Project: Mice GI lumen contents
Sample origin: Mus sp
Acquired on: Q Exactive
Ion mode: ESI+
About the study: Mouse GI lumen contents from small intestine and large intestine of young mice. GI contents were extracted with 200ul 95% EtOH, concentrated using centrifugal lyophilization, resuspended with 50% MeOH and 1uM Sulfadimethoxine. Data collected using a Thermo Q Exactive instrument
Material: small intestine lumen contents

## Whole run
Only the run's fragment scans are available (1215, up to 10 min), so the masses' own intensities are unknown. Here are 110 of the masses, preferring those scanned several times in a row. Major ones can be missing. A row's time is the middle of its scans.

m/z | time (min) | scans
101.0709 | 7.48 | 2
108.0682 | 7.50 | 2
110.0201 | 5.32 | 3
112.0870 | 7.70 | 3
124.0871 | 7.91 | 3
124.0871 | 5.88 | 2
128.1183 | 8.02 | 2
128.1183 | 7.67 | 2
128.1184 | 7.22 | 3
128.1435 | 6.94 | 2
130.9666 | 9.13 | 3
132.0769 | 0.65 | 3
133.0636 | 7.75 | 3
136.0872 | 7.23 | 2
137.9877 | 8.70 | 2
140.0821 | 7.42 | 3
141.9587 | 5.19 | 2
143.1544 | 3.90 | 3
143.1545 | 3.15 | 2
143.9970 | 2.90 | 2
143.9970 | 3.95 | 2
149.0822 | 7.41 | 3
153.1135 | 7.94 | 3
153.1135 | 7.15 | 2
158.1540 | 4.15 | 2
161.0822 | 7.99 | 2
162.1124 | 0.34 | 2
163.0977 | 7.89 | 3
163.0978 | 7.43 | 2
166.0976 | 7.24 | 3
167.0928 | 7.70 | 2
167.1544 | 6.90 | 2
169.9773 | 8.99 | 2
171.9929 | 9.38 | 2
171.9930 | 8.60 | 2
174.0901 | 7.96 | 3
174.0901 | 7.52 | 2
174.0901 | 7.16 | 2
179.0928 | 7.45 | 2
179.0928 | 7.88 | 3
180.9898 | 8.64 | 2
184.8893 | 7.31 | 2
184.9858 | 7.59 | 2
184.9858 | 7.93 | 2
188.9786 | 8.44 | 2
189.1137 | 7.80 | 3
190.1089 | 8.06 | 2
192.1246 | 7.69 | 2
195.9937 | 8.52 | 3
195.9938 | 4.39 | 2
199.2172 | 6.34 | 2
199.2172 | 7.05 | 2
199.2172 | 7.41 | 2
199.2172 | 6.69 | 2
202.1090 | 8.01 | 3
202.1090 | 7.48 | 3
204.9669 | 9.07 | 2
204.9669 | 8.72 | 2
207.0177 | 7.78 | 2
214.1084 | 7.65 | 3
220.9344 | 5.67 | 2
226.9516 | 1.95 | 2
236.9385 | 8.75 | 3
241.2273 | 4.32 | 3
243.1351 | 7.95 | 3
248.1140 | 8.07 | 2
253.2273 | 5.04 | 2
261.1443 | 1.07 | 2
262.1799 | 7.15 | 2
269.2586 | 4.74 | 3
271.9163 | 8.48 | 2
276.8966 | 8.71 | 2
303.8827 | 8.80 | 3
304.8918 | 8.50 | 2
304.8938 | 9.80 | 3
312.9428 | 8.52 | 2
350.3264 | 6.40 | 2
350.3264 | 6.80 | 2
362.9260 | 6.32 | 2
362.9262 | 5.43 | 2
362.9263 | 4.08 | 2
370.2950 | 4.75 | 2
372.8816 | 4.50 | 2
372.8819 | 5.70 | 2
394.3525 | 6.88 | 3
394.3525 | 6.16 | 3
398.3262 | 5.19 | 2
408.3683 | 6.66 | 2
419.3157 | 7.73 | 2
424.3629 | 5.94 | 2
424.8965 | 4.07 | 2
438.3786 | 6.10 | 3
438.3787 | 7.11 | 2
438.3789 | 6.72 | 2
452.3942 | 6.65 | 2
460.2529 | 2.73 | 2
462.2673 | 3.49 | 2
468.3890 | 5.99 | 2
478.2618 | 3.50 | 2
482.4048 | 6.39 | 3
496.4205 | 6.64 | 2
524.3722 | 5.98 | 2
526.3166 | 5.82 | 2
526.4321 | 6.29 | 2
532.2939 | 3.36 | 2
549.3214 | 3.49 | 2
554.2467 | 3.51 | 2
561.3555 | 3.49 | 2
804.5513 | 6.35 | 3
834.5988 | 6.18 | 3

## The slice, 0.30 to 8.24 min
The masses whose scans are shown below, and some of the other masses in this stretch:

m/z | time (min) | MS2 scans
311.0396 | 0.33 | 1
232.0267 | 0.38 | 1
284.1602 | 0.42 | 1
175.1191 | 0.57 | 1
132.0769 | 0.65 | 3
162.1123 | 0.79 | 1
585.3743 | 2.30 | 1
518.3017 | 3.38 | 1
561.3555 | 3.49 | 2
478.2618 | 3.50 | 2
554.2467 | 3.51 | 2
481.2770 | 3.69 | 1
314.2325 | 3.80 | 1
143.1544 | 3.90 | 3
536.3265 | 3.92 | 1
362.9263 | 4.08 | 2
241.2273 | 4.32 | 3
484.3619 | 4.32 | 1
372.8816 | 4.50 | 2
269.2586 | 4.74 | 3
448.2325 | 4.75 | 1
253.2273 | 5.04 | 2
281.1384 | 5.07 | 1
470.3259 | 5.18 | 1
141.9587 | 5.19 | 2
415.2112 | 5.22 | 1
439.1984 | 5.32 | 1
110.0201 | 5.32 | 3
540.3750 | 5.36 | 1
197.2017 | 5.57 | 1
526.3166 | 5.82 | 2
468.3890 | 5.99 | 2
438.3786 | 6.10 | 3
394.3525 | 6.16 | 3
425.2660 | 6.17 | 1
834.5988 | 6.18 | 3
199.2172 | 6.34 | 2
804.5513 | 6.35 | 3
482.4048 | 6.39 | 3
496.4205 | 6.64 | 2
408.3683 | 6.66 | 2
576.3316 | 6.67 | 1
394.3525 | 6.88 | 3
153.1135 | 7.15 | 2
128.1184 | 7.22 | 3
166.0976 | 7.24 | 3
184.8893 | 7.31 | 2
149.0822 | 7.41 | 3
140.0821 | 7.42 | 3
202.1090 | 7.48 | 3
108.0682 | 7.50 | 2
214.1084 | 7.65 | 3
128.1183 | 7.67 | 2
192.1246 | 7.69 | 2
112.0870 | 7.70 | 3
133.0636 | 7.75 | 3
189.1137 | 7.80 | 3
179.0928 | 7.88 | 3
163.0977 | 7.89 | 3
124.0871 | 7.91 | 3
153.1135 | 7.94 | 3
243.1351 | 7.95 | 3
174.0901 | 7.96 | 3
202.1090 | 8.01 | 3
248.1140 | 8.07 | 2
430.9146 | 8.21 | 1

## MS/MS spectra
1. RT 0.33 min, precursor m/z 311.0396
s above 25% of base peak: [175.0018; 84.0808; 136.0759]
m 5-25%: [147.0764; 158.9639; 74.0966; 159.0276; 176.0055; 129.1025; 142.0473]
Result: Fragments with one fitting formula: 147.0764 C5H11N2O3+, 84.0808 C5H10N+, 74.0966 C4H12N+. Formula: undetermined. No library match.

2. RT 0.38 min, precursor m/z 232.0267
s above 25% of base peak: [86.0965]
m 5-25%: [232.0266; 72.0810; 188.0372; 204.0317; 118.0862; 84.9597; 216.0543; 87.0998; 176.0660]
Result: Losses from the precursor: CO to 204.0317, CO2 to 188.0372. Formula: undetermined. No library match.

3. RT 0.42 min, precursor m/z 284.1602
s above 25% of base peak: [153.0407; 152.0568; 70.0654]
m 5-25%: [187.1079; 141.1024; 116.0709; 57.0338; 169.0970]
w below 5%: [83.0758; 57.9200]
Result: Tentative composition C13H22N3O4+. This ion alone may not settle the call.

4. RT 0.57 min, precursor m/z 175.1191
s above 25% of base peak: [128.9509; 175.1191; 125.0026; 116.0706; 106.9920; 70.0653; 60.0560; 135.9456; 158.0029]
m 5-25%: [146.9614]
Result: Tentative composition C6H15N4O2+. Some main peaks are unassigned, so the spectrum may be mixed.

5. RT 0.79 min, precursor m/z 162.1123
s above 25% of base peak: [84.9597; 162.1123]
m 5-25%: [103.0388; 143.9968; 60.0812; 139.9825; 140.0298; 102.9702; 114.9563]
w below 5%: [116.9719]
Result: Composition C7H16NO3+; not identified further. Some main peaks are unassigned, so the spectrum may be mixed.

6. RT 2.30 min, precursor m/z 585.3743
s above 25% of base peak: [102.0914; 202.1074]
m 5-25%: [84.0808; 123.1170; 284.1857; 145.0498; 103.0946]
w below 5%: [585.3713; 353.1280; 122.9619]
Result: Tentative composition C30H53N2O9+.
Structure candidates for C30H52N2O9 [M+H]+, most likely first:
CC1(C)CC(OC(=O)CCC(=O)OC2CC(C)(C)N(CCOC(=O)CCC(=O)O)C(C)(C)C2)CC(C)(C)N1CCO (in silico): 0.10
something else: 0.90
Fragment ions:
585.3713 C30H53N2O9+ (precursor)
284.1857 C15H26NO4+
202.1074 C9H16NO4+
145.0498 C6H9O4+
123.1170 C9H15+
102.0914 C5H12NO+
84.0808 C5H10N+

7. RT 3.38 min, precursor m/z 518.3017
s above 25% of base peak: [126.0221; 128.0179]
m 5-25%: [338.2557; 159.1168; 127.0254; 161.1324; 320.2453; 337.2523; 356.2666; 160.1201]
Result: Fragments with one fitting formula: 161.1324 C12H17+, 159.1168 C12H15+. Formula: undetermined. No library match.

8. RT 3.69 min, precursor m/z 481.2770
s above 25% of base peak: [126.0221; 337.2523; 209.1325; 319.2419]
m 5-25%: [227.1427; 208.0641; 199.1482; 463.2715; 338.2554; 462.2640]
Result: Formula: undetermined. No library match.

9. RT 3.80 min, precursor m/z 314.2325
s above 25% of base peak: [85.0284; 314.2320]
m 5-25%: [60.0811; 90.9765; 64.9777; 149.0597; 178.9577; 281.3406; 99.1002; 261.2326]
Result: Composition C17H32NO4+; not identified further. A better scan would help confirm this.
Fragment ions:
314.2320 C17H32NO4+ (precursor)
149.0597 C9H9O2+
85.0284 C4H5O2+
60.0811 C3H10N+

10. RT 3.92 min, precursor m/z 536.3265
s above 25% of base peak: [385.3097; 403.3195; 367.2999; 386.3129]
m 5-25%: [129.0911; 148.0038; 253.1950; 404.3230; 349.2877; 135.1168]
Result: Composition C26H50NO8S+; not identified further.

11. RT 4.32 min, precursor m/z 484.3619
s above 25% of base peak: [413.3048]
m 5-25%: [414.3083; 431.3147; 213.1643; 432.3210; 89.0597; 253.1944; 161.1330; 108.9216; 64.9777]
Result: [M+NH4]+ of C27H46O6; probably CC(CCCC(CO)C(=O)O)C1CCC2C3C(O)CC4CC(O)CCC4(C)C3CC(O)C12C or a near isomer.
Structure candidates for C27H46O6 [M+NH4]+, most likely first:
CC(CCCC(CO)C(=O)O)C1CCC2C3C(O)CC4CC(O)CCC4(C)C3CC(O)C12C: 0.16
CC(CCC(O)C(C)C(=O)O)C1CCC2C3C(O)CC4CC(O)CCC4(C)C3CC(O)C12C: 0.12
CC(CC(O)CC(C)C1CCC2C3C(O)CC4CC(O)CCC4(C)C3CC(O)C12C)C(=O)O: 0.06
COCCOC(=O)CCC(C)C1CCC2C3C(O)CC4CC(O)CCC4(C)C3CC(O)C12C: 0.04
CC(CCCC(C)C1CCC2C3C(O)C(O)C4CC(O)CCC4(C)C3CC(O)C12C)C(=O)O: 0.04
something else: 0.58
Fragment ions:
431.3147 C27H43O4+ loss of 2 H2O + NH3
413.3048 C27H41O3+
253.1944 C19H25+
213.1643 C16H21+
161.1330 C12H17+

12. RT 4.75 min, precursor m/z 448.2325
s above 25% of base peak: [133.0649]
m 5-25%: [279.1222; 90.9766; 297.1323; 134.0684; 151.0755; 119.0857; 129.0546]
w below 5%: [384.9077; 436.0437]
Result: C24H34NO7+; most likely C24H30O7 as [M+NH4]+. No structure assigned. A better scan would help confirm this.
Fragment ions:
279.1222 C15H19O5+ loss of C9H15NO2
151.0755 C9H11O2+
133.0649 C9H9O+
129.0546 C6H9O3+
119.0857 C9H11+

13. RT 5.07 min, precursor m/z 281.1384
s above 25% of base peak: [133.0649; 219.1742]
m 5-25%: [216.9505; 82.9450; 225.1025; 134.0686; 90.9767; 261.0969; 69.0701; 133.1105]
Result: Tentative composition C15H21O5+.

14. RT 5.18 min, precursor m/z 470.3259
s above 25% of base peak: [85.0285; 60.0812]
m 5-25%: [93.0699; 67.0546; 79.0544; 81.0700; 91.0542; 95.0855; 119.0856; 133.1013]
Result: A weak lead: CAR 22:7, C29H43NO4, [M+H]+.
Fragment ions:
133.1013 C10H13+
119.0856 C9H11+
95.0855 C7H11+
93.0699 C7H9+
91.0542 C7H7+
85.0285 C4H5O2+
81.0700 C6H9+
79.0544 C6H7+
67.0546 C5H7+
60.0812 C3H10N+

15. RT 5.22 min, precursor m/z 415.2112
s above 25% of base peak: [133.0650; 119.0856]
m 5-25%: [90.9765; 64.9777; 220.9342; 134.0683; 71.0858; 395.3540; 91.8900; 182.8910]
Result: C24H31O6+; most likely C24H30O6 as [M+H]+. No structure assigned.
Structure candidates for C24H30O6 [M+H]+, most likely first:
Dimethyldibenzylidene sorbitol, Cc1ccc(C2OC3COC(c4ccc(C)c(C)c4)OC3C(C(O)CO)O2)cc1C: 0.17
Cc1ccc(C2OCC(C3OC(c4ccc(C)c(C)c4)OC3C(O)CO)O2)cc1C: 0.05
CCc1ccc(C2OC3COC(c4ccc(CC)cc4)OC3C(C(O)CO)O2)cc1: 0.04
Cc1cc(C)cc(C2OC3COC(c4cc(C)cc(C)c4)OC3C(C(O)CO)O2)c1: 0.04
Cc1ccc(C2OC3COC(c4ccc(C)cc4C)OC3C(C(O)CO)O2)c(C)c1: 0.03
something else: 0.67
Fragment ions:
133.0650 C9H9O+
119.0856 C9H11+
71.0858 C5H11+

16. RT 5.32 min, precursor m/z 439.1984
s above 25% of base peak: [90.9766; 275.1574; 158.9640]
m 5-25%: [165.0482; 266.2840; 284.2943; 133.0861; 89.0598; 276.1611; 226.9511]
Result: Fragments with one fitting formula: 133.0861 C6H13O3+, 89.0598 C4H9O2+. Formula: undetermined. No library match.

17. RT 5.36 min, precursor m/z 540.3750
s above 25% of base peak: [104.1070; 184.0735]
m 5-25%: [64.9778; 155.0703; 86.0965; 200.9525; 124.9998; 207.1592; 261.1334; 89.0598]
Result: Fragments with one fitting formula: 155.0703 C8H11O3+, 104.1070 C5H14NO+, 89.0598 C4H9O2+, 86.0965 C5H12N+. Formula: undetermined. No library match.

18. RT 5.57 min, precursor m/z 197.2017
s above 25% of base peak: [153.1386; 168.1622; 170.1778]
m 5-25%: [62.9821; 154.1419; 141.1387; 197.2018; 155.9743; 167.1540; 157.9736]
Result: Losses from the precursor: C4H8 to 141.1387. Fragments with one fitting formula: 167.1540 C10H19N2+, 153.1386 C9H17N2+, 141.1387 C8H17N2+. Candidate ion formulas, none certain: C12H25N2+, score 0.25. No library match.

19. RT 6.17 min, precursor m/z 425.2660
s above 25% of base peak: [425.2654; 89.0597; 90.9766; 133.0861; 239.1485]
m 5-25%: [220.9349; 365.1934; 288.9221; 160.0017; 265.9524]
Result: Fragments with one fitting formula: 133.0861 C6H13O3+, 89.0597 C4H9O2+. Formula: undetermined. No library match.

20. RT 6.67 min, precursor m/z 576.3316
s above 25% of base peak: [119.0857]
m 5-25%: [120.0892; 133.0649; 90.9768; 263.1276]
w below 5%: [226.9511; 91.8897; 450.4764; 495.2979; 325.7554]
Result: Fragments with one fitting formula: 119.0857 C9H11+. Candidate ion formulas, none certain: C35H46NO6+, score 0.37. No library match.

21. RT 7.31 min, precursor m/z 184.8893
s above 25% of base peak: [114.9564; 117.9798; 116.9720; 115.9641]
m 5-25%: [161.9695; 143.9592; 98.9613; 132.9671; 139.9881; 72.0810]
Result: Reads as inorganic or metal-containing ion.

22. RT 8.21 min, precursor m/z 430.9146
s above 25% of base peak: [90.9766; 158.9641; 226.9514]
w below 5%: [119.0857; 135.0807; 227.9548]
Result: Reads as salt cluster ion.

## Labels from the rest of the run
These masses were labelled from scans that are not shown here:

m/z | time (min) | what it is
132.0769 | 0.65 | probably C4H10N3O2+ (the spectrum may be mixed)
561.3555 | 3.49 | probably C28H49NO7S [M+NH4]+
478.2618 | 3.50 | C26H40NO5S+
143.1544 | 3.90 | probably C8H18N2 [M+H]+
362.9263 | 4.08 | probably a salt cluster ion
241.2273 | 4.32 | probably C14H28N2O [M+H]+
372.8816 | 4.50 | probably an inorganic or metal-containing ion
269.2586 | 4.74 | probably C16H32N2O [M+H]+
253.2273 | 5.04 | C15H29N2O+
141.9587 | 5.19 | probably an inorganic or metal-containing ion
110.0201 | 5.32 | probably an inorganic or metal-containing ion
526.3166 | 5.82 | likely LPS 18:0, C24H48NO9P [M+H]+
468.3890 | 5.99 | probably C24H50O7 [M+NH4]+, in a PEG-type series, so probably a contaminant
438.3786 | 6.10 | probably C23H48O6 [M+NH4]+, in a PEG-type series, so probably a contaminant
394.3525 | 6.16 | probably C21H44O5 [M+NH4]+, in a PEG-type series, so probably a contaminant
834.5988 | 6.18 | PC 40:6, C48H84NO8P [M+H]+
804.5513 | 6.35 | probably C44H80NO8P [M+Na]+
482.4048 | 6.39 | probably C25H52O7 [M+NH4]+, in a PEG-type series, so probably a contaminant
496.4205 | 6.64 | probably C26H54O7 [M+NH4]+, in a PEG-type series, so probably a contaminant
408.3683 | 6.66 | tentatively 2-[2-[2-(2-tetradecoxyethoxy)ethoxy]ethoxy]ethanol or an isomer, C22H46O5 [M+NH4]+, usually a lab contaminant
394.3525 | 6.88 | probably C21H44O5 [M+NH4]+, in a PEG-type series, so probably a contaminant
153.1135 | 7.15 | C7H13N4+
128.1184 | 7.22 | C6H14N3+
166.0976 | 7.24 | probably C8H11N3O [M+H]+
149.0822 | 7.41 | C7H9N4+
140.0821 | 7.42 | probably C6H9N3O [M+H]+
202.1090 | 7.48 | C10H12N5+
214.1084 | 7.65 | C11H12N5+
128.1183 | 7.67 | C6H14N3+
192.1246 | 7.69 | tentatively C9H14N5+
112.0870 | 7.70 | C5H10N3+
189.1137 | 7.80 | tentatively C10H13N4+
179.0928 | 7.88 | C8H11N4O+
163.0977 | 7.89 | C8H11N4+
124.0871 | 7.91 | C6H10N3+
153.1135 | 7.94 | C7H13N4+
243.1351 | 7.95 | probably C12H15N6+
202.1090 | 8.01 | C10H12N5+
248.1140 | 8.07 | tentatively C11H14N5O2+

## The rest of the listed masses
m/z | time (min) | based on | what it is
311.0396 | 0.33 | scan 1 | unknown
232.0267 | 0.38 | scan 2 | unknown
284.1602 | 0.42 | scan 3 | tentatively C13H22N3O4+
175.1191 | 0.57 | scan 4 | tentatively C6H15N4O2+ (the spectrum may be mixed)
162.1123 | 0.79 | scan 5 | probably C7H16NO3+ (the spectrum may be mixed)
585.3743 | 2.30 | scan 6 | tentatively C30H53N2O9+
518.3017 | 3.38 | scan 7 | unknown
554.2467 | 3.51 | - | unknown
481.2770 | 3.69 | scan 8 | unknown
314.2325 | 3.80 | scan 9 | probably C17H32NO4+
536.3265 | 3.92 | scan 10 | probably C26H50NO8S+
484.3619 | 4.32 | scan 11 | likely CC(CCCC(CO)C(=O)O)C1CCC2C3C(O)CC4CC(O)CCC4(C)C3CC(O)C12C or an isomer, C27H46O6 [M+NH4]+
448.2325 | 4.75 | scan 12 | probably C24H30O7 [M+NH4]+
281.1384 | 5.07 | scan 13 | tentatively C15H21O5+
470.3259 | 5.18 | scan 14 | tentatively CAR 22:7, C29H43NO4 [M+H]+
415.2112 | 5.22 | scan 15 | probably C24H30O6 [M+H]+
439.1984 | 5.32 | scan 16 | unknown
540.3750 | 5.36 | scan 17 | unknown
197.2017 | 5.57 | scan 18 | unknown
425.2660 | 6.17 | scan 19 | unknown
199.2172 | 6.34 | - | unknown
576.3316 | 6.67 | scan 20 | unknown
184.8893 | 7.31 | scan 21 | probably an inorganic or metal-containing ion
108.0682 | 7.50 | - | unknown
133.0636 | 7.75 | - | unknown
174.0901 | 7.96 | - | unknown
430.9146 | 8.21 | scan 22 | probably a salt cluster ion